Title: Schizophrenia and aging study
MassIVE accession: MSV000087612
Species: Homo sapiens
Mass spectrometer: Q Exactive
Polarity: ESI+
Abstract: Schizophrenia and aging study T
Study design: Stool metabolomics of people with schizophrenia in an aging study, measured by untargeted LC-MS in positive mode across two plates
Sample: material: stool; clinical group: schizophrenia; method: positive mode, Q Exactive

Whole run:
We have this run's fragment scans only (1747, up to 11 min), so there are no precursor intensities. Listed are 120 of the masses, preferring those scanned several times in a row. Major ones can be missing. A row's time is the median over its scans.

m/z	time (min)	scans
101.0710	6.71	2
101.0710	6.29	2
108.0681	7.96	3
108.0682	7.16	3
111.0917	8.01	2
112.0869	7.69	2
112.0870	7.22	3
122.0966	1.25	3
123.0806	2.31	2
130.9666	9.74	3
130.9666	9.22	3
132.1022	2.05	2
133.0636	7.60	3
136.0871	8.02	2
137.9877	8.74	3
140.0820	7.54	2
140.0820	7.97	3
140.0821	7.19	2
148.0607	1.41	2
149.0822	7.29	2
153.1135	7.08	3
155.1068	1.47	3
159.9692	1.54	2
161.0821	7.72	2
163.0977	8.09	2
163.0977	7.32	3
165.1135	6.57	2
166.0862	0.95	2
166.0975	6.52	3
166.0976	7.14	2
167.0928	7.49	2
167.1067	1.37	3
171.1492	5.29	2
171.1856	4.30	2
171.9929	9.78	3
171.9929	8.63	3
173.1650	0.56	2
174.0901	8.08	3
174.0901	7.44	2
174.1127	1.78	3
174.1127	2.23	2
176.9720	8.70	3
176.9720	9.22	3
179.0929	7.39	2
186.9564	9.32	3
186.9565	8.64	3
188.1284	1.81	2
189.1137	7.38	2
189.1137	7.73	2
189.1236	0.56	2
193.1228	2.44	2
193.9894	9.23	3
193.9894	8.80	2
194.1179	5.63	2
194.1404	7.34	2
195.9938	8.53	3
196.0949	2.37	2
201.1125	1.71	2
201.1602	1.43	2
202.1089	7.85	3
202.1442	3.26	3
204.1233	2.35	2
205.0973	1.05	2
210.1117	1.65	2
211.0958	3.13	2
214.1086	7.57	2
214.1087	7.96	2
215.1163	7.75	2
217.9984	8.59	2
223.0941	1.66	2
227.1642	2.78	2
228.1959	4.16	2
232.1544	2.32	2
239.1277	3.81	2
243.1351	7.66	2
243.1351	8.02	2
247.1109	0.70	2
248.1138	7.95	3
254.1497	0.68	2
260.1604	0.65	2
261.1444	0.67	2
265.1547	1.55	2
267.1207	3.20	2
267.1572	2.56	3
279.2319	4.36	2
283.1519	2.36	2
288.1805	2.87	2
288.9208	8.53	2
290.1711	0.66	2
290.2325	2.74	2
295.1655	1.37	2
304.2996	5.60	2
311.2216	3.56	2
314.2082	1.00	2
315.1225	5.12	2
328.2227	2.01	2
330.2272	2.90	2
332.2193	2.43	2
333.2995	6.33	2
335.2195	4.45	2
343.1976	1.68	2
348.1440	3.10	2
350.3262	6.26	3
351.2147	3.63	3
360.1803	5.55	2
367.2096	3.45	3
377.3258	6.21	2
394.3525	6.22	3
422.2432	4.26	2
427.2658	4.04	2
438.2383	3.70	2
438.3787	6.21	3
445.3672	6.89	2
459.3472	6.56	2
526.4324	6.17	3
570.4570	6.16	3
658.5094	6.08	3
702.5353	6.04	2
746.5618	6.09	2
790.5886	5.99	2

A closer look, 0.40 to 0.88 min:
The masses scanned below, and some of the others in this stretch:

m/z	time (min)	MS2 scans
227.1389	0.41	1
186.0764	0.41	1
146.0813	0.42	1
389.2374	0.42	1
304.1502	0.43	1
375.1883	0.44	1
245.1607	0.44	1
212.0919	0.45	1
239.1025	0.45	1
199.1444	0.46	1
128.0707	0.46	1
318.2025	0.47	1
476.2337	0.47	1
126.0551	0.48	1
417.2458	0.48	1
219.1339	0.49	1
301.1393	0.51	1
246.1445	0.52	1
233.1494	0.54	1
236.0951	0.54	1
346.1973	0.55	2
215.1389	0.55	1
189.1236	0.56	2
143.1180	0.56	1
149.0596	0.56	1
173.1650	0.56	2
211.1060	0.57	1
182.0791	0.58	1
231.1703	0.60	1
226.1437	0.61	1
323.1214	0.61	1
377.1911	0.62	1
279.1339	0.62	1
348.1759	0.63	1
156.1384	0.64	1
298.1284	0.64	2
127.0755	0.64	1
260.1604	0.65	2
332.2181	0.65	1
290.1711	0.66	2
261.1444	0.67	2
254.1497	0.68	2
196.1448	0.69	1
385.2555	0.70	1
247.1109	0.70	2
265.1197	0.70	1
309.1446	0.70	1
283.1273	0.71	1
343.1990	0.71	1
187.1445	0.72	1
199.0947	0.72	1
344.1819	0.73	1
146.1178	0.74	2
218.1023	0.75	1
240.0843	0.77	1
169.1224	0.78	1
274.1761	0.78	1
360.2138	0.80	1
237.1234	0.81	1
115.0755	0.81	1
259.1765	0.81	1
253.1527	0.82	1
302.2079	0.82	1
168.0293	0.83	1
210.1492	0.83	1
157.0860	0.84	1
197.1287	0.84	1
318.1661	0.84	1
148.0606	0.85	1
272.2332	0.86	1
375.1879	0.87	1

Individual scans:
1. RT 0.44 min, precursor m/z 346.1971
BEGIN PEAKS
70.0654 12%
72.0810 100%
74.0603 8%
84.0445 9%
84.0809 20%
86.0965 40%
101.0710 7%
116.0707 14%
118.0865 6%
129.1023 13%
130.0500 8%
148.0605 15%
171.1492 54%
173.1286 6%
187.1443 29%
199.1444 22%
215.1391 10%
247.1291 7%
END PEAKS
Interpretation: Tentatively Val-Val-Glu, CC(C)C(N)C(=O)NC(C(=O)NC(CCC(=O)O)C(=O)O)C(C)C or a related isomer (C15H27N3O6, [M+H]+).
Assigned peaks: 247.1291 = C10H19N2O5+ loss of C5H9NO; 215.1391 = C10H19N2O3+ loss of C5H9NO3; 199.1444 = C10H19N2O2+ loss of C5H9NO4; 187.1443 = C9H19N2O2+ loss of C6H9NO4; 173.1286 = C8H17N2O2+ loss of C7H11NO4; 171.1492 = C9H19N2O+ loss of C6H9NO5; 148.0605 = C5H10NO4+ loss of C10H18N2O2; 130.0500 = C5H8NO3+; 129.1023 = C6H13N2O+; 118.0865 = C5H12NO2+; 116.0707 = C5H10NO2+; 101.0710 = C4H9N2O+; 86.0965 = C5H12N+; 84.0809 = C5H10N+; 84.0445 = C4H6NO+; 74.0603 = C3H8NO+; 72.0810 = C4H10N+; 70.0654 = C4H8N+

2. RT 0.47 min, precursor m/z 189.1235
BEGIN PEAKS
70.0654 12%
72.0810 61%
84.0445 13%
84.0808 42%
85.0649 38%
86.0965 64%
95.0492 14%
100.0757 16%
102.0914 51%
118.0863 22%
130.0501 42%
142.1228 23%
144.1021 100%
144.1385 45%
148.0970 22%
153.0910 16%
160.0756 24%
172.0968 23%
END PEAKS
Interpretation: Composition C8H17N2O3+; not identified further.
Assigned peaks: 172.0968 = C8H14NO3+ loss of NH3; 148.0970 = C6H14NO3+ loss of C2H3N; 144.1021 = C7H14NO2+ loss of CH3NO; 130.0501 = C5H8NO3+ loss of C3H9N; 118.0863 = C5H12NO2+ loss of C3H5NO; 102.0914 = C5H12NO+ loss of C3H5NO2; 100.0757 = C5H10NO+ loss of C3H7NO2; 95.0492 = C6H7O+; 86.0965 = C5H12N+ loss of C3H5NO3; 85.0649 = C5H9O+ loss of C3H8N2O2; 84.0808 = C5H10N+ loss of C3H7NO3; 84.0445 = C4H6NO+ loss of C4H11NO2; 72.0810 = C4H10N+ loss of C4H7NO3; 70.0654 = C4H8N+ loss of C4H9NO3

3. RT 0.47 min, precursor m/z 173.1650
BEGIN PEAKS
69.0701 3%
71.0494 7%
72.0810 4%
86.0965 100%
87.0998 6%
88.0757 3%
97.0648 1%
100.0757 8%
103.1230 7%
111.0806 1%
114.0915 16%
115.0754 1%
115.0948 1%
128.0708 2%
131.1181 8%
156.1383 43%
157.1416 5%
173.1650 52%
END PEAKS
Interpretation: C9H21N2O+; most likely C9H20N2O as [M+H]+. No structure assigned.
Assigned peaks: 173.1650 = C9H21N2O+ precursor; 156.1383 = C9H18NO+ loss of NH3; 131.1181 = C6H15N2O+ loss of C3H6; 114.0915 = C6H12NO+ loss of C3H9N; 103.1230 = C5H15N2+ loss of C4H6O; 100.0757 = C5H10NO+ loss of C4H11N; 86.0965 = C5H12N+ loss of C4H9NO; 72.0810 = C4H10N+ loss of C5H11NO; 71.0494 = C4H7O+ loss of C5H14N2
Ranked candidates for C9H20N2O [M+H]+: N-(5-aminopentyl)butanamide, CCCC(=O)NCCCCCN (in silico) 11%; N-(5-aminopentyl)-2-methylpropanamide, CC(C)C(=O)NCCCCCN 5%; none of these 84%

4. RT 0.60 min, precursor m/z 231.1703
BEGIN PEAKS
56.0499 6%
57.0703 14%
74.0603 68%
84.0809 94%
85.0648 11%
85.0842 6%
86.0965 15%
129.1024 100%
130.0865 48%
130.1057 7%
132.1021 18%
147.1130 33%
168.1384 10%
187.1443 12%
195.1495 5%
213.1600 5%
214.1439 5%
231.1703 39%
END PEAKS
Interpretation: C11H23N2O3+; most likely C11H22N2O3 as [M+H]+. No structure assigned. Class: Carboxylic acids and derivatives.
Assigned peaks: 231.1703 = C11H23N2O3+ precursor; 214.1439 = C11H20NO3+ loss of NH3; 213.1600 = C11H21N2O2+ loss of H2O; 195.1495 = C11H19N2O+ loss of 2 H2O; 187.1443 = C9H19N2O2+ loss of C2H4O; 168.1384 = C10H18NO+ loss of CH5NO2; 147.1130 = C6H15N2O2+ loss of C5H8O; 132.1021 = C6H14NO2+ loss of C5H9NO; 130.0865 = C6H12NO2+ loss of C5H11NO; 129.1024 = C6H13N2O+ loss of C5H10O2; 86.0965 = C5H12N+ loss of C6H11NO3; 85.0648 = C5H9O+ loss of C6H14N2O2; 84.0809 = C5H10N+ loss of C6H13NO3; 74.0603 = C3H8NO+ loss of C8H15NO2; 57.0703 = C4H9+ loss of C7H14N2O3; 56.0499 = C3H6N+ loss of C8H17NO3
Ranked candidates for C11H22N2O3 [M+H]+: 6-amino-2-(3-methylbutanoylamino)hexanoic acid, CC(C)CC(=O)NC(CCCCN)C(=O)O 11%; none of these 89%

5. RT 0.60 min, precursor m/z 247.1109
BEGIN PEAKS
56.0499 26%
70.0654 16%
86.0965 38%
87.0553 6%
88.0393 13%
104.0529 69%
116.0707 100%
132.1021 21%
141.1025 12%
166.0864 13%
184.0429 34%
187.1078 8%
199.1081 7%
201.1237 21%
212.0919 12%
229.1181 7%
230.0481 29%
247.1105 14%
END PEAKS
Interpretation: Likely Methionylproline, CSCCC(N)C(=O)N1CCCC1C(=O)O or a close isomer (C10H18N2O3S, [M+H]+). Class: Carboxylic acids and derivatives.
Assigned peaks: 247.1105 = C10H19N2O3S+ precursor; 201.1237 = C9H17N2O3+ loss of CH2S; 199.1081 = C9H15N2O3+ loss of CH4S; 187.1078 = C8H15N2O3+ loss of C2H4S; 184.0429 = C8H10NO2S+; 166.0864 = C9H12NO2+; 141.1025 = C7H13N2O+ loss of C3H6O2S; 132.1021 = C6H14NO2+ loss of C4H5NOS; 116.0707 = C5H10NO2+ loss of C5H9NOS; 104.0529 = C4H10NS+ loss of C6H9NO3; 88.0393 = C3H6NO2+ loss of C7H13NOS; 87.0553 = C3H7N2O+ loss of C7H12O2S; 86.0965 = C5H12N+ loss of C5H7NO3S; 70.0654 = C4H8N+ loss of C6H11NO3S; 56.0499 = C3H6N+ loss of C7H13NO3S

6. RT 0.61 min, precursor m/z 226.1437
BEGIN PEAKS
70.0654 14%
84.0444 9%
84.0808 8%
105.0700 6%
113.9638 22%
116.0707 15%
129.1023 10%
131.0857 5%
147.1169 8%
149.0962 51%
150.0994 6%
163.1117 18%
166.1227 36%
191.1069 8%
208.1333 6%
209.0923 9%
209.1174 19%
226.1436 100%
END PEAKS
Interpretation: Composition C12H20NO3+; not identified further.
Assigned peaks: 226.1436 = C12H20NO3+ precursor; 209.1174 = C12H17O3+ loss of NH3; 208.1333 = C12H18NO2+ loss of H2O; 191.1069 = C12H15O2+ loss of H2O + NH3; 166.1227 = C10H16NO+ loss of C2H4O2; 163.1117 = C11H15O+ loss of CH5NO2; 149.0962 = C10H13O+ loss of C2H7NO2; 147.1169 = C11H15+ loss of CH5NO3; 131.0857 = C10H11+; 116.0707 = C5H10NO2+ loss of C7H10O; 105.0700 = C8H9+ loss of C4H11NO3; 84.0808 = C5H10N+ loss of C7H10O3; 84.0444 = C4H6NO+ loss of C8H14O2; 70.0654 = C4H8N+ loss of C8H12O3

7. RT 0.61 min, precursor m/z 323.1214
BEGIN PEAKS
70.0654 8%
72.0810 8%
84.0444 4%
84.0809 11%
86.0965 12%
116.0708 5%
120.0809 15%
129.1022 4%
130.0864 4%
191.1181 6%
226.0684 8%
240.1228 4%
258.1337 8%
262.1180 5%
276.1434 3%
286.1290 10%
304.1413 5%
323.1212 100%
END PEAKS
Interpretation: Small ions: 130.0864 C6H12NO2+, 129.1022 C6H13N2O+, 120.0809 C8H10N+, 116.0708 C5H10NO2+, 86.0965 C5H12N+, 84.0809 C5H10N+, 84.0444 C4H6NO+, 72.0810 C4H10N+, 70.0654 C4H8N+. Possible markers: 120.0809 (phenylalanine immonium), 86.0965 (leucine or isoleucine immonium), 84.0809 (lysine or pipecolate immonium). No formula scored well. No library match.

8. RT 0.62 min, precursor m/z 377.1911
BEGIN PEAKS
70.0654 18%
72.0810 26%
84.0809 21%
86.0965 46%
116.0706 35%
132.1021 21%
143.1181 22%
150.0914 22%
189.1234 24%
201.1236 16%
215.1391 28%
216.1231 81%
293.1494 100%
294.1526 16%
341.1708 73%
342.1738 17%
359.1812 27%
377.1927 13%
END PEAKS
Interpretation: C16H29N2O8+; most likely C16H28N2O8 as [M+H]+. No structure assigned.
Assigned peaks: 377.1927 = C16H29N2O8+ precursor; 359.1812 = C16H27N2O7+ loss of H2O; 341.1708 = C16H25N2O6+ loss of 2 H2O; 293.1494 = C15H21N2O4+; 216.1231 = C10H18NO4+ loss of C6H11NO4; 215.1391 = C10H19N2O3+ loss of C6H10O5; 201.1236 = C9H17N2O3+ loss of C7H12O5; 189.1234 = C8H17N2O3+ loss of C8H12O5; 150.0914 = C9H12NO+; 143.1181 = C7H15N2O+; 132.1021 = C6H14NO2+; 116.0706 = C5H10NO2+; 86.0965 = C5H12N+; 84.0809 = C5H10N+; 72.0810 = C4H10N+; 70.0654 = C4H8N+

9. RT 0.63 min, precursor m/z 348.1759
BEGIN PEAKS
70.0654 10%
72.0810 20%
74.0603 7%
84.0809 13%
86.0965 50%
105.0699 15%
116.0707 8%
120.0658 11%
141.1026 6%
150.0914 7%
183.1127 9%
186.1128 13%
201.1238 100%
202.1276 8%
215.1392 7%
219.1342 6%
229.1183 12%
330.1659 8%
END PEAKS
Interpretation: C14H26N3O7+; most likely C14H25N3O7 as [M+H]+. No structure assigned.
Assigned peaks: 330.1659 = C14H24N3O6+ loss of H2O; 229.1183 = C10H17N2O4+ loss of C4H9NO3; 219.1342 = C9H19N2O4+ loss of C5H7NO3; 215.1392 = C10H19N2O3+ loss of C4H7NO4; 201.1238 = C9H17N2O3+ loss of C5H9NO4; 186.1128 = C9H16NO3+ loss of C5H10N2O4; 183.1127 = C9H15N2O2+ loss of C5H11NO5; 150.0914 = C9H12NO+ loss of C5H14N2O6; 141.1026 = C7H13N2O+; 120.0658 = C4H10NO3+; 116.0707 = C5H10NO2+; 105.0699 = C8H9+; 86.0965 = C5H12N+; 84.0809 = C5H10N+; 74.0603 = C3H8NO+; 72.0810 = C4H10N+; 70.0654 = C4H8N+

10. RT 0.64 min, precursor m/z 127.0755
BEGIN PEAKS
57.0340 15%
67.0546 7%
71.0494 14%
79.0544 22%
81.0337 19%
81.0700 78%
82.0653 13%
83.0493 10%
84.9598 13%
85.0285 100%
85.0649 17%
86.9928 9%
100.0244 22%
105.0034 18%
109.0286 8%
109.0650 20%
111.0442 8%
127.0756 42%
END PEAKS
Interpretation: Composition C7H11O2+; not identified further.
Assigned peaks: 127.0756 = C7H11O2+ precursor; 111.0442 = C6H7O2+ loss of CH4; 109.0650 = C7H9O+ loss of H2O; 85.0649 = C5H9O+ loss of C2H2O; 85.0285 = C4H5O2+ loss of C3H6; 83.0493 = C5H7O+ loss of C2H4O; 81.0700 = C6H9+ loss of CH2O2; 81.0337 = C5H5O+ loss of C2H6O; 79.0544 = C6H7+ loss of CH4O2; 71.0494 = C4H7O+ loss of C3H4O; 67.0546 = C5H7+ loss of C2H4O2; 57.0340 = C3H5O+ loss of C4H6O

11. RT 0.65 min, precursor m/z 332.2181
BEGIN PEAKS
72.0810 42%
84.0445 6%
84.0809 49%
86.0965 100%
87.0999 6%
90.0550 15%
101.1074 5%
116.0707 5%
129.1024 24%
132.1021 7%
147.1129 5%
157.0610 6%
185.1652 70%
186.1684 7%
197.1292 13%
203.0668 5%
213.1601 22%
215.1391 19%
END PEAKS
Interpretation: C15H30N3O5+; most likely C15H29N3O5 as [M+H]+. No structure assigned.
Assigned peaks: 215.1391 = C10H19N2O3+ loss of C5H11NO2; 213.1601 = C11H21N2O2+ loss of C4H9NO3; 203.0668 = C7H11N2O5+ loss of C8H19N; 197.1292 = C10H17N2O2+ loss of C5H13NO3; 185.1652 = C10H21N2O+ loss of C5H9NO4; 157.0610 = C6H9N2O3+ loss of C9H21NO2; 147.1129 = C6H15N2O2+ loss of C9H15NO3; 132.1021 = C6H14NO2+; 129.1024 = C6H13N2O+; 116.0707 = C5H10NO2+; 101.1074 = C5H13N2+; 90.0550 = C3H8NO2+; 86.0965 = C5H12N+; 84.0809 = C5H10N+; 84.0445 = C4H6NO+; 72.0810 = C4H10N+
Ranked candidates for C15H29N3O5 [M+H]+: Leu-Val-Thr, CC(C)CC(N)C(=O)NC(C(=O)NC(C(=O)O)C(C)O)C(C)C 9%; Ile-Val-Thr, CCC(C)C(N)C(=O)NC(C(=O)NC(C(=O)O)C(C)O)C(C)C 3%; none of these 88%

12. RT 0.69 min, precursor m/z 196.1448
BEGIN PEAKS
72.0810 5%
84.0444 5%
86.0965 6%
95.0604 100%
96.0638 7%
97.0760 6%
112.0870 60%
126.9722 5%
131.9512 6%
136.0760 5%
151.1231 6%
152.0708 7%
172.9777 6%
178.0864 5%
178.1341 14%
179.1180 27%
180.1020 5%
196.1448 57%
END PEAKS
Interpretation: C10H18N3O+; most likely C10H17N3O as [M+H]+. No structure assigned.
Assigned peaks: 196.1448 = C10H18N3O+ precursor; 179.1180 = C10H15N2O+ loss of NH3; 178.1341 = C10H16N3+ loss of H2O; 151.1231 = C9H15N2+ loss of CH3NO; 136.0760 = C8H10NO+ loss of C2H8N2; 112.0870 = C5H10N3+ loss of C5H8O; 97.0760 = C5H9N2+ loss of C5H9NO; 95.0604 = C5H7N2+ loss of C5H11NO; 86.0965 = C5H12N+ loss of C5H6N2O; 84.0444 = C4H6NO+ loss of C6H12N2; 72.0810 = C4H10N+ loss of C6H8N2O

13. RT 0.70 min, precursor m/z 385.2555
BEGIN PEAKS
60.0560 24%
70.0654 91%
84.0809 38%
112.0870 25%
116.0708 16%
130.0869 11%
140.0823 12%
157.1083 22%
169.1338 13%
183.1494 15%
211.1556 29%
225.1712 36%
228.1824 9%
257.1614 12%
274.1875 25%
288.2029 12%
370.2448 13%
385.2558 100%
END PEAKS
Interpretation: C17H33N6O4+; most likely C17H32N6O4 as [M+H]+. No structure assigned.
Assigned peaks: 385.2558 = C17H33N6O4+ precursor; 288.2029 = C12H26N5O3+ loss of C5H7NO; 274.1875 = C11H24N5O3+ loss of C6H9NO; 257.1614 = C11H21N4O3+ loss of C6H12N2O; 228.1824 = C10H22N5O+ loss of C7H11NO3; 225.1712 = C11H21N4O+ loss of C6H12N2O3; 211.1556 = C10H19N4O+ loss of C7H14N2O3; 183.1494 = C10H19N2O+; 169.1338 = C9H17N2O+; 157.1083 = C6H13N4O+; 140.0823 = C6H10N3O+; 130.0869 = C6H12NO2+; 116.0708 = C5H10NO2+; 112.0870 = C5H10N3+; 84.0809 = C5H10N+; 70.0654 = C4H8N+

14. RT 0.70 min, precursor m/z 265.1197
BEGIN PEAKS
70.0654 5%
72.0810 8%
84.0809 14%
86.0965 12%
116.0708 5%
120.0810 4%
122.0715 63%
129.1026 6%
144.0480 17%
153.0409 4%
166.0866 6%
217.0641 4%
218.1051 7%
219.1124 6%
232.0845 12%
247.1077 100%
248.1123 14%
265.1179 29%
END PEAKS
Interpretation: Composition C13H17N2O4+; not identified further.
Assigned peaks: 265.1179 = C13H17N2O4+ precursor; 247.1077 = C13H15N2O3+ loss of H2O; 232.0845 = C12H12N2O3+•; 219.1124 = C12H15N2O2+ loss of CH2O2; 166.0866 = C9H12NO2+ loss of C4H5NO2; 129.1026 = C6H13N2O+ loss of C7H4O3; 116.0708 = C5H10NO2+ loss of C8H7NO2; 86.0965 = C5H12N+ loss of C8H5NO4; 84.0809 = C5H10N+ loss of C8H7NO4; 72.0810 = C4H10N+ loss of C9H7NO4; 70.0654 = C4H8N+ loss of C9H9NO4

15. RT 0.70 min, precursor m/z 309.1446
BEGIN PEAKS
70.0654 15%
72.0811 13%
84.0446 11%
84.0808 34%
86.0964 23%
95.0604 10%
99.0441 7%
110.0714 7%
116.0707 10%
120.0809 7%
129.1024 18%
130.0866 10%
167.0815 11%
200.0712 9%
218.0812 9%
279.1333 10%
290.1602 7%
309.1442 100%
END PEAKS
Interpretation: Best ion formula, uncertain: C15H21N2O5+.
Assigned peaks: 309.1442 = C15H21N2O5+ precursor; 279.1333 = C14H19N2O4+ loss of CH2O; 218.0812 = C12H12NO3+ loss of C3H9NO2; 200.0712 = C12H10NO2+; 167.0815 = C8H11N2O2+ loss of C7H10O3; 130.0866 = C6H12NO2+ loss of C9H9NO3; 129.1024 = C6H13N2O+ loss of C9H8O4; 120.0809 = C8H10N+ loss of C7H11NO5; 116.0707 = C5H10NO2+ loss of C10H11NO3; 99.0441 = C5H7O2+; 95.0604 = C5H7N2+; 86.0964 = C5H12N+; 84.0808 = C5H10N+; 84.0446 = C4H6NO+; 72.0811 = C4H10N+; 70.0654 = C4H8N+

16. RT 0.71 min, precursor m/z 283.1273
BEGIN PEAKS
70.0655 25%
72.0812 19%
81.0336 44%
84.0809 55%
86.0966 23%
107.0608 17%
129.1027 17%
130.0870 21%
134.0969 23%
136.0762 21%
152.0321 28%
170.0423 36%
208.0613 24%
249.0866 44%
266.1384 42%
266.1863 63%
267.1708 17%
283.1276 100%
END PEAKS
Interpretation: Best ion formula, uncertain: C11H20N2NaO5+. Another ion of the same compound would help confirm this.
Assigned peaks: 283.1276 = C11H20N2NaO5+ precursor; 170.0423 = C5H9NNaO4+ loss of C6H11NO; 152.0321 = C5H7NNaO3+ loss of C6H13NO2; 136.0762 = C8H10NO+; 134.0969 = C9H12N+; 130.0870 = C6H12NO2+ loss of C5H8NNaO3; 129.1027 = C6H13N2O+ loss of C5H7NaO4; 107.0608 = C6H7N2+; 86.0966 = C5H12N+ loss of C6H8NNaO5; 84.0809 = C5H10N+ loss of C6H10NNaO5; 81.0336 = C5H5O+; 72.0812 = C4H10N+; 70.0655 = C4H8N+

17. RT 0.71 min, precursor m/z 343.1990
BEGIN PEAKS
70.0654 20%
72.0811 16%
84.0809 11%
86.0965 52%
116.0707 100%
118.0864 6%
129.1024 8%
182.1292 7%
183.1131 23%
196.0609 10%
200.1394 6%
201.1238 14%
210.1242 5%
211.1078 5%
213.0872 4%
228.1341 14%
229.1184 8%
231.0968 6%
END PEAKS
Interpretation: C15H27N4O5+; most likely C15H26N4O5 as [M+H]+. No structure assigned.
Assigned peaks: 231.0968 = C9H15N2O5+ loss of C6H12N2; 229.1184 = C10H17N2O4+ loss of C5H10N2O; 228.1341 = C10H18N3O3+ loss of C5H9NO2; 213.0872 = C9H13N2O4+ loss of C6H14N2O; 211.1078 = C10H15N2O3+ loss of C5H12N2O2; 210.1242 = C10H16N3O2+ loss of C5H11NO3; 201.1238 = C9H17N2O3+ loss of C6H10N2O2; 200.1394 = C9H18N3O2+ loss of C6H9NO3; 196.0609 = C9H10NO4+ loss of C6H17N3O; 183.1131 = C9H15N2O2+ loss of C6H12N2O3; 182.1292 = C9H16N3O+ loss of C6H11NO4; 129.1024 = C6H13N2O+; 118.0864 = C5H12NO2+; 116.0707 = C5H10NO2+; 86.0965 = C5H12N+; 84.0809 = C5H10N+; 72.0811 = C4H10N+; 70.0654 = C4H8N+
Ranked candidates for C15H26N4O5 [M+H]+: Leu-Asn-Pro, CC(C)CC(N)C(=O)NC(CC(N)=O)C(=O)N1CCCC1C(=O)O 48%; Ile-Asn-Pro, CCC(C)C(N)C(=O)NC(CC(N)=O)C(=O)N1CCCC1C(=O)O 3%; none of these 49%

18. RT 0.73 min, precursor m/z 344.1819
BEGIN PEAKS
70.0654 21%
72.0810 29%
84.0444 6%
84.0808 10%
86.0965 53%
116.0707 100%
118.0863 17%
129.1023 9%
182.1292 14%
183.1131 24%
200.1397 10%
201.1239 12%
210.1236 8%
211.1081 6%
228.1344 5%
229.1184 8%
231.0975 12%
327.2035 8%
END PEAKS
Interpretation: Tentatively Leu-Asp-Pro, CC(C)CC(N)C(=O)NC(CC(=O)O)C(=O)N1CCCC1C(=O)O or a related isomer (C15H25N3O6, [M+H]+).
Assigned peaks: 231.0975 = C9H15N2O5+ loss of C6H11NO; 229.1184 = C10H17N2O4+ loss of C5H9NO2; 228.1344 = C10H18N3O3+ loss of C5H8O3; 211.1081 = C10H15N2O3+ loss of C5H11NO3; 210.1236 = C10H16N3O2+ loss of C5H10O4; 201.1239 = C9H17N2O3+ loss of C6H9NO3; 200.1397 = C9H18N3O2+ loss of C6H8O4; 183.1131 = C9H15N2O2+ loss of C6H11NO4; 182.1292 = C9H16N3O+ loss of C6H10O5; 129.1023 = C6H13N2O+; 118.0863 = C5H12NO2+; 116.0707 = C5H10NO2+; 86.0965 = C5H12N+; 84.0808 = C5H10N+; 84.0444 = C4H6NO+; 72.0810 = C4H10N+; 70.0654 = C4H8N+
Ranked candidates for C15H25N3O6 [M+H]+: Leu-Asp-Pro, CC(C)CC(N)C(=O)NC(CC(=O)O)C(=O)N1CCCC1C(=O)O 17%; Ile-Asp-Pro, CCC(C)C(N)C(=O)NC(CC(=O)O)C(=O)N1CCCC1C(=O)O 6%; none of these 77%

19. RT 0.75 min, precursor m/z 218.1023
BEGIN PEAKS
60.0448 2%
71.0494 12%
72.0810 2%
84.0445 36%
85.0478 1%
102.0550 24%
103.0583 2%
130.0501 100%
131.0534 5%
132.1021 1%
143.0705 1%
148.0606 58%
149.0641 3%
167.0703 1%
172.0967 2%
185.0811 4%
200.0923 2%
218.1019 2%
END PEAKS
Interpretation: C9H16NO5+; most likely C9H15NO5 as [M+H]+. No structure assigned. Class: Carboxylic acids and derivatives.
Assigned peaks: 218.1019 = C9H16NO5+ precursor; 148.0606 = C5H10NO4+ loss of C4H6O; 130.0501 = C5H8NO3+ loss of C4H8O2; 102.0550 = C4H8NO2+ loss of C5H8O3; 84.0445 = C4H6NO+ loss of C5H10O4; 71.0494 = C4H7O+ loss of C5H9NO4
Ranked candidates for C9H15NO5 [M+H]+: 2-(butanoylamino)pentanedioic acid, CCCC(=O)NC(CCC(=O)O)C(=O)O 44%; none of these 56%

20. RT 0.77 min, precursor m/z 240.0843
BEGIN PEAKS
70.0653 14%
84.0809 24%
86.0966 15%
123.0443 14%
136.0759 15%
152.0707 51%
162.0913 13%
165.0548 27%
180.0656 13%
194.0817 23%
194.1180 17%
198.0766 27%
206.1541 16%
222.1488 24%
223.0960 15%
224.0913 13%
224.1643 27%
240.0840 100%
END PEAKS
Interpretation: Appears at about the same time as scan 19, and the two masses fit one molecule, C9H15NO5, as [M+H]+ there and [M+Na]+ here. The ion is then C9H15NNaO5+.
Assigned peaks: 240.0840 = C9H15NNaO5+ precursor; 198.0766 = C9H12NO4+; 180.0656 = C9H10NO3+; 165.0548 = C9H9O3+; 152.0707 = C8H10NO2+; 136.0759 = C8H10NO+; 123.0443 = C7H7O2+; 86.0966 = C5H12N+ loss of C4H3NaO5; 84.0809 = C5H10N+ loss of C4H5NaO5; 70.0653 = C4H8N+ loss of C5H7NaO5

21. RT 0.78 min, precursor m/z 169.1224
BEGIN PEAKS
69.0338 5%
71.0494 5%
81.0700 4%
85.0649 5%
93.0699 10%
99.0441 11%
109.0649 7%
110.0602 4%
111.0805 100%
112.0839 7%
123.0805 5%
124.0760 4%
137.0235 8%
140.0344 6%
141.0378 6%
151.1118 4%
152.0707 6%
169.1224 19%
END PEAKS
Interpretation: C10H17O2+; most likely C10H16O2 as [M+H]+. No structure assigned.
Assigned peaks: 169.1224 = C10H17O2+ precursor; 151.1118 = C10H15O+ loss of H2O; 123.0805 = C8H11O+ loss of C2H6O; 111.0805 = C7H11O+ loss of C3H6O; 109.0649 = C7H9O+ loss of C3H8O; 99.0441 = C5H7O2+ loss of C5H10; 93.0699 = C7H9+ loss of C3H8O2; 85.0649 = C5H9O+ loss of C5H8O; 81.0700 = C6H9+ loss of C4H8O2; 71.0494 = C4H7O+ loss of C6H10O; 69.0338 = C4H5O+ loss of C6H12O

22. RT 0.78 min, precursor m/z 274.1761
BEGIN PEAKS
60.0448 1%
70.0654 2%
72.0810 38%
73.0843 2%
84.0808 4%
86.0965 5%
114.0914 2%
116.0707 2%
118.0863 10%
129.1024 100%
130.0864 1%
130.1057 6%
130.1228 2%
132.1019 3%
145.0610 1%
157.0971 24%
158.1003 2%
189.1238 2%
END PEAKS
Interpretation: C12H24N3O4+; most likely C12H23N3O4 as [M+H]+. No structure assigned.
Assigned peaks: 157.0971 = C7H13N2O2+ loss of C5H11NO2; 129.1024 = C6H13N2O+ loss of C6H11NO3; 118.0863 = C5H12NO2+ loss of C7H12N2O2; 86.0965 = C5H12N+ loss of C7H12N2O4; 72.0810 = C4H10N+
Ranked candidates for C12H23N3O4 [M+H]+: Gly-Val-Val, CC(C)C(NC(=O)C(NC(=O)CN)C(C)C)C(=O)O 45%; Val-Gly-Val, CC(C)C(N)C(=O)NCC(=O)NC(C(=O)O)C(C)C 5%; none of these 50%

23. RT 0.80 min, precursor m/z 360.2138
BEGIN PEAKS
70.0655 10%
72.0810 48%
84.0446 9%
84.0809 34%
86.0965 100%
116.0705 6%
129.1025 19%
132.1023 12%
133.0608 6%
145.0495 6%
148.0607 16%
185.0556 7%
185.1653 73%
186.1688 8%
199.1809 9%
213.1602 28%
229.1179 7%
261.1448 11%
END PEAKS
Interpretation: C16H30N3O6+; most likely C16H29N3O6 as [M+H]+. No structure assigned.
Assigned peaks: 261.1448 = C11H21N2O5+ loss of C5H9NO; 229.1179 = C10H17N2O4+ loss of C6H13NO2; 213.1602 = C11H21N2O2+ loss of C5H9NO4; 199.1809 = C11H23N2O+ loss of C5H7NO5; 185.1653 = C10H21N2O+ loss of C6H9NO5; 185.0556 = C7H9N2O4+ loss of C9H21NO2; 148.0607 = C5H10NO4+; 145.0495 = C6H9O4+; 133.0608 = C4H9N2O3+; 132.1023 = C6H14NO2+; 129.1025 = C6H13N2O+; 116.0705 = C5H10NO2+; 86.0965 = C5H12N+; 84.0809 = C5H10N+; 84.0446 = C4H6NO+; 72.0810 = C4H10N+; 70.0655 = C4H8N+
Ranked candidates for C16H29N3O6 [M+H]+: Leu-Val-Glu, CC(C)CC(N)C(=O)NC(C(=O)NC(CCC(=O)O)C(=O)O)C(C)C 18%; Ile-Val-Glu, CCC(C)C(N)C(=O)NC(C(=O)NC(CCC(=O)O)C(=O)O)C(C)C 9%; Val-Leu-Glu, CC(C)CC(NC(=O)C(N)C(C)C)C(=O)NC(CCC(=O)O)C(=O)O 4%; none of these 69%

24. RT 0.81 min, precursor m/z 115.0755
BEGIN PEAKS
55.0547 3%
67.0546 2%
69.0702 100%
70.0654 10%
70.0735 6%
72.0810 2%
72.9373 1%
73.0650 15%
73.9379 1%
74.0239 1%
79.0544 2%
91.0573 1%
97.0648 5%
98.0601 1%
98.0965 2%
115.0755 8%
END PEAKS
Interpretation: C6H11O2+; most likely C6H10O2 as [M+H]+. No structure assigned. Class: Lactones.
Assigned peaks: 115.0755 = C6H11O2+ precursor; 97.0648 = C6H9O+ loss of H2O; 73.0650 = C4H9O+ loss of C2H2O; 69.0702 = C5H9+ loss of CH2O2
Ranked candidates for C6H10O2 [M+H]+: Caprolactone, O=C1CCCCCO1 22%; 5-Hexanolide, CC1CCCC(=O)O1 5%; Gamma-Caprolactone, CCC1CCC(=O)O1 4%; none of these 69%

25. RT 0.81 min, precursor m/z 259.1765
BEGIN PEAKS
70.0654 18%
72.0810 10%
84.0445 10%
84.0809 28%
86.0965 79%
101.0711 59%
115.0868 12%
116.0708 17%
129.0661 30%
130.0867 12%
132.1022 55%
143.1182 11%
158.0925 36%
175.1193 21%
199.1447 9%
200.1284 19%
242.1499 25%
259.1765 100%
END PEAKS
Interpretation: C11H23N4O3+; most likely C11H22N4O3 as [M+H]+. No structure assigned.
Assigned peaks: 259.1765 = C11H23N4O3+ precursor; 242.1499 = C11H20N3O3+ loss of NH3; 200.1284 = C10H18NO3+ loss of CH5N3; 199.1447 = C10H19N2O2+ loss of CH4N2O; 175.1193 = C6H15N4O2+ loss of C5H8O; 158.0925 = C6H12N3O2+ loss of C5H11NO; 143.1182 = C7H15N2O+ loss of C4H8N2O2; 132.1022 = C6H14NO2+ loss of C5H9N3O; 130.0867 = C6H12NO2+ loss of C5H11N3O; 129.0661 = C5H9N2O2+ loss of C6H14N2O; 116.0708 = C5H10NO2+ loss of C6H13N3O; 115.0868 = C5H11N2O+ loss of C6H12N2O2; 101.0711 = C4H9N2O+ loss of C7H14N2O2; 86.0965 = C5H12N+ loss of C6H11N3O3; 84.0809 = C5H10N+ loss of C6H13N3O3; 84.0445 = C4H6NO+ loss of C7H17N3O2; 72.0810 = C4H10N+ loss of C7H13N3O3; 70.0654 = C4H8N+ loss of C7H15N3O3

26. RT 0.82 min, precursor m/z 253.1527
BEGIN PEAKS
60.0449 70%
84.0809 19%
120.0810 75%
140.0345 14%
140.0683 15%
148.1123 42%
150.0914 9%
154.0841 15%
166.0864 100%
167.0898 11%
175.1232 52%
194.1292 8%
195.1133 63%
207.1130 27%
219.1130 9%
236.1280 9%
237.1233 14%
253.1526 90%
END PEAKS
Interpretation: C11H22N2NaO3+; most likely C11H22N2O3 as [M+Na]+. No structure assigned. Class: Carboxylic acids and derivatives.
Assigned peaks: 253.1526 = C11H22N2NaO3+ precursor; 175.1232 = C11H15N2+; 166.0864 = C9H12NO2+; 154.0841 = C6H13NNaO2+ loss of C5H9NO; 150.0914 = C9H12NO+; 148.1123 = C10H14N+; 140.0683 = C5H11NNaO2+ loss of C6H11NO; 120.0810 = C8H10N+; 84.0809 = C5H10N+ loss of C6H12NNaO3; 60.0449 = C2H6NO+ loss of C9H16NNaO2
Ranked candidates for C11H22N2O3 [M+Na]+: ValylIsoleucine, CCC(C)C(NC(=O)C(N)C(C)C)C(=O)O 5%; Valylleucine, CC(C)CC(NC(=O)C(N)C(C)C)C(=O)O 4%; H-Ile-Val-OH, CCC(C)C(N)C(=O)NC(C(=O)O)C(C)C 3%; Leucylvaline, CC(C)CC(N)C(=O)NC(C(=O)O)C(C)C 3%; none of these 85%

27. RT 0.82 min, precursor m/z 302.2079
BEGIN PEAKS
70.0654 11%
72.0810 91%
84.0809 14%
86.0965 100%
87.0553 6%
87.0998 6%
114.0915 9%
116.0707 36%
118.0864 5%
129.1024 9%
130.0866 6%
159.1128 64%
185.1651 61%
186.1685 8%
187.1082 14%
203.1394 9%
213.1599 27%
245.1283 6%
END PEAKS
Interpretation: Tentatively Val-Ala-Ile, CCC(C)C(NC(=O)C(C)NC(=O)C(N)C(C)C)C(=O)O or a related isomer (C14H27N3O4, [M+H]+).
Assigned peaks: 213.1599 = C11H21N2O2+ loss of C3H7NO2; 203.1394 = C9H19N2O3+ loss of C5H9NO; 187.1082 = C8H15N2O3+ loss of C6H13NO; 185.1651 = C10H21N2O+ loss of C4H7NO3; 159.1128 = C7H15N2O2+ loss of C7H13NO2; 130.0866 = C6H12NO2+ loss of C8H16N2O2; 129.1024 = C6H13N2O+ loss of C8H15NO3; 118.0864 = C5H12NO2+ loss of C9H16N2O2; 116.0707 = C5H10NO2+ loss of C9H18N2O2; 114.0915 = C6H12NO+ loss of C8H16N2O3; 87.0553 = C3H7N2O+; 86.0965 = C5H12N+; 84.0809 = C5H10N+; 72.0810 = C4H10N+; 70.0654 = C4H8N+

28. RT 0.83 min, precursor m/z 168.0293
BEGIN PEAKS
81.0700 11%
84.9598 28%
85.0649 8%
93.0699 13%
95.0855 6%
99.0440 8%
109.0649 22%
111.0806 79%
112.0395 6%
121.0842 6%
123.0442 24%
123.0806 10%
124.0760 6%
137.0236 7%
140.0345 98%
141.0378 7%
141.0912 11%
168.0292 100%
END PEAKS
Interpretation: C7H6NO4+; most likely C7H5NO4 as [M+H]+. No structure assigned.

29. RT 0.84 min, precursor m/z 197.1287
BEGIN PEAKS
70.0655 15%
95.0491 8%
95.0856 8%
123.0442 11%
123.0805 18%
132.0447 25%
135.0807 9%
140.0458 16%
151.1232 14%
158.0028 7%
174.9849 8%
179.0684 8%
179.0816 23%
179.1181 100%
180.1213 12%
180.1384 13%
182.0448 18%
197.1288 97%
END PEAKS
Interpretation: Composition C10H17N2O2+; not identified further.
Assigned peaks: 197.1288 = C10H17N2O2+ precursor; 179.1181 = C10H15N2O+ loss of H2O; 151.1232 = C9H15N2+ loss of CH2O2; 135.0807 = C9H11O+ loss of CH6N2O; 123.0805 = C8H11O+ loss of C2H6N2O; 123.0442 = C7H7O2+ loss of C3H10N2; 95.0856 = C7H11+ loss of C3H6N2O2; 95.0491 = C6H7O+ loss of C4H10N2O; 70.0655 = C4H8N+ loss of C6H9NO2

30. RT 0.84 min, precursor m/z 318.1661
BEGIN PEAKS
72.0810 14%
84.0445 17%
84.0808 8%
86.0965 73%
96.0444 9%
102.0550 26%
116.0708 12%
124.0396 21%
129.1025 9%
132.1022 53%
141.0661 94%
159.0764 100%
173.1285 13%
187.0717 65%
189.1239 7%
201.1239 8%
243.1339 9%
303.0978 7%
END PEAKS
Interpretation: C13H24N3O6+; most likely C13H23N3O6 as [M+H]+. No structure assigned.
Assigned peaks: 243.1339 = C11H19N2O4+ loss of C2H5NO2; 201.1239 = C9H17N2O3+ loss of C4H7NO3; 189.1239 = C8H17N2O3+ loss of C5H7NO3; 187.0717 = C7H11N2O4+ loss of C6H13NO2; 173.1285 = C8H17N2O2+ loss of C5H7NO4; 159.0764 = C6H11N2O3+ loss of C7H13NO3; 141.0661 = C6H9N2O2+ loss of C7H15NO4; 132.1022 = C6H14NO2+ loss of C7H10N2O4; 129.1025 = C6H13N2O+ loss of C7H11NO5; 124.0396 = C6H6NO2+ loss of C7H18N2O4; 116.0708 = C5H10NO2+; 102.0550 = C4H8NO2+; 96.0444 = C5H6NO+; 86.0965 = C5H12N+; 84.0808 = C5H10N+; 84.0445 = C4H6NO+; 72.0810 = C4H10N+

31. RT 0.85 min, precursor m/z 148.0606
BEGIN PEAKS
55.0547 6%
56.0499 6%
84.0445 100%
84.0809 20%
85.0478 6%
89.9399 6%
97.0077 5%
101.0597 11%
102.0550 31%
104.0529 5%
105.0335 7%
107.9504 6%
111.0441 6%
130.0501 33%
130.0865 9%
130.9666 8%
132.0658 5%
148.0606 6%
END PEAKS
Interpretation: Composition C5H10NO4+; not identified further.
Assigned peaks: 148.0606 = C5H10NO4+ precursor; 130.0501 = C5H8NO3+ loss of H2O; 102.0550 = C4H8NO2+ loss of CH2O2; 84.0445 = C4H6NO+ loss of CH2O2 + H2O; 56.0499 = C3H6N+ loss of C2H4O4; 55.0547 = C4H7+ loss of CH3NO4

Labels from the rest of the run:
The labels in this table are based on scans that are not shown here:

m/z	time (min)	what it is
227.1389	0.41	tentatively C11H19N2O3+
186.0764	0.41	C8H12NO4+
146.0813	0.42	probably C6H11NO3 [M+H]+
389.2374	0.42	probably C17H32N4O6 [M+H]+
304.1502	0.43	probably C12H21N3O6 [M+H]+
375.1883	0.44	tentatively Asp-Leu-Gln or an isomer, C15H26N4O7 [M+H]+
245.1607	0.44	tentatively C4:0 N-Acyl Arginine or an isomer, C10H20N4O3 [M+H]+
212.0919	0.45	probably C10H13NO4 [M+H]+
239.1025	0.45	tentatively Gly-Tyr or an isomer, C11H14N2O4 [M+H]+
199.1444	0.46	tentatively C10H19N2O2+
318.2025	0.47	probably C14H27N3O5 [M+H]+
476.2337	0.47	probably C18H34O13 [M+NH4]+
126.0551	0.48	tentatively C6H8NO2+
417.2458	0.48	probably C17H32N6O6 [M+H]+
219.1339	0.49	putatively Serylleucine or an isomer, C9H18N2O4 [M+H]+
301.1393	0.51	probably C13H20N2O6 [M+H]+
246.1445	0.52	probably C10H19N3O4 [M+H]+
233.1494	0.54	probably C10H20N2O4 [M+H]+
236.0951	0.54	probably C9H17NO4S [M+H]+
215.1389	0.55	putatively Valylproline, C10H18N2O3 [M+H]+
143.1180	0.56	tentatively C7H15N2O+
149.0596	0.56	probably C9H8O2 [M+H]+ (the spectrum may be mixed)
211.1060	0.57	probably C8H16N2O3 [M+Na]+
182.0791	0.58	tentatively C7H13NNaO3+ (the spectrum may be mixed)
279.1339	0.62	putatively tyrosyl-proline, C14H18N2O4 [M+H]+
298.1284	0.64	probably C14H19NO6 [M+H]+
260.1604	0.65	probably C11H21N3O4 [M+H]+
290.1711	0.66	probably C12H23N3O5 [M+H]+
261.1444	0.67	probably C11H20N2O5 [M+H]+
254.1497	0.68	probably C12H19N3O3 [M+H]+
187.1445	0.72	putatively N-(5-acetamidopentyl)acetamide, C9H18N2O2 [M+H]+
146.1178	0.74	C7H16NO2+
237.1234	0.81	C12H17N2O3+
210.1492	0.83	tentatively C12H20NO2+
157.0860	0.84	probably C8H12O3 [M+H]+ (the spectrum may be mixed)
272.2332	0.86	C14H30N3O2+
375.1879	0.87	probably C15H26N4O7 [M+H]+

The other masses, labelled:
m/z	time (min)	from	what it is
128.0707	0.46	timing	probably [M+H-H2O]+ of the molecule that gives 146.0813 (C6H11NO3)
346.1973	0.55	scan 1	tentatively Val-Val-Glu or an isomer, C15H27N3O6 [M+H]+
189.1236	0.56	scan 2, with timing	probably [M+H]+ of the molecule that gives 211.1060 (C8H16N2O3)
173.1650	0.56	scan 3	probably C9H20N2O [M+H]+
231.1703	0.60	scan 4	probably C11H22N2O3 [M+H]+
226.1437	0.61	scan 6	C12H20NO3+
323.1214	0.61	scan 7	unlabelled
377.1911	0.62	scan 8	probably C16H28N2O8 [M+H]+
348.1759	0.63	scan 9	probably C14H25N3O7 [M+H]+
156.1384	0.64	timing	probably [M+H-NH3]+ of the molecule that gives 173.1650 (C9H20N2O)
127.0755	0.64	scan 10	C7H11O2+
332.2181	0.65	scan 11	probably C15H29N3O5 [M+H]+
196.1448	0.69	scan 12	probably C10H17N3O [M+H]+
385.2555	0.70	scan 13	probably C17H32N6O4 [M+H]+
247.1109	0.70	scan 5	likely Methionylproline or an isomer, C10H18N2O3S [M+H]+
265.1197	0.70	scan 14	C13H17N2O4+
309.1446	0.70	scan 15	tentatively C15H21N2O5+
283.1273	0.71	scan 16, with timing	probably [M+Na]+ of the molecule that gives 261.1444 (C11H20N2O5)
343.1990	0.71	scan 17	probably C15H26N4O5 [M+H]+
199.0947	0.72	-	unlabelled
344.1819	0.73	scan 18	tentatively Leu-Asp-Pro or an isomer, C15H25N3O6 [M+H]+
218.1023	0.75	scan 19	probably C9H15NO5 [M+H]+
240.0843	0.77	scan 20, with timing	probably [M+Na]+ of the molecule that gives 218.1023 (C9H15NO5)
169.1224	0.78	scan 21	probably C10H16O2 [M+H]+
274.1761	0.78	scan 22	probably C12H23N3O4 [M+H]+
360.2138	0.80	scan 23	probably C16H29N3O6 [M+H]+
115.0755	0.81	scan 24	probably C6H10O2 [M+H]+
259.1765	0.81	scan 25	probably C11H22N4O3 [M+H]+
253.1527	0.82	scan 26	probably C11H22N2O3 [M+Na]+
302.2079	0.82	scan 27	tentatively Val-Ala-Ile or an isomer, C14H27N3O4 [M+H]+
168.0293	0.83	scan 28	probably C7H5NO4 [M+H]+
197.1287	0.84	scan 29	C10H17N2O2+
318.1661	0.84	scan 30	probably C13H23N3O6 [M+H]+
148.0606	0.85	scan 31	C5H10NO4+

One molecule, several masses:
- At 0.42 min, 2 masses probably come from one molecule, C6H11NO3: 146.0813 [M+H]+ and 128.0707 [M+H-H2O]+.
- At 0.56 min, 2 masses probably come from one molecule, C9H20N2O: 173.1650 [M+H]+ and 156.1384 [M+H-NH3]+.
- At 0.57 min, 2 masses probably come from one molecule, C8H16N2O3: 211.1060 [M+Na]+ and 189.1236 [M+H]+.
- At 0.67 min, 2 masses probably come from one molecule, C11H20N2O5: 261.1444 [M+H]+ and 283.1273 [M+Na]+.
- At 0.75 min, 2 masses probably come from one molecule, C9H15NO5: 218.1023 [M+H]+ and 240.0843 [M+Na]+.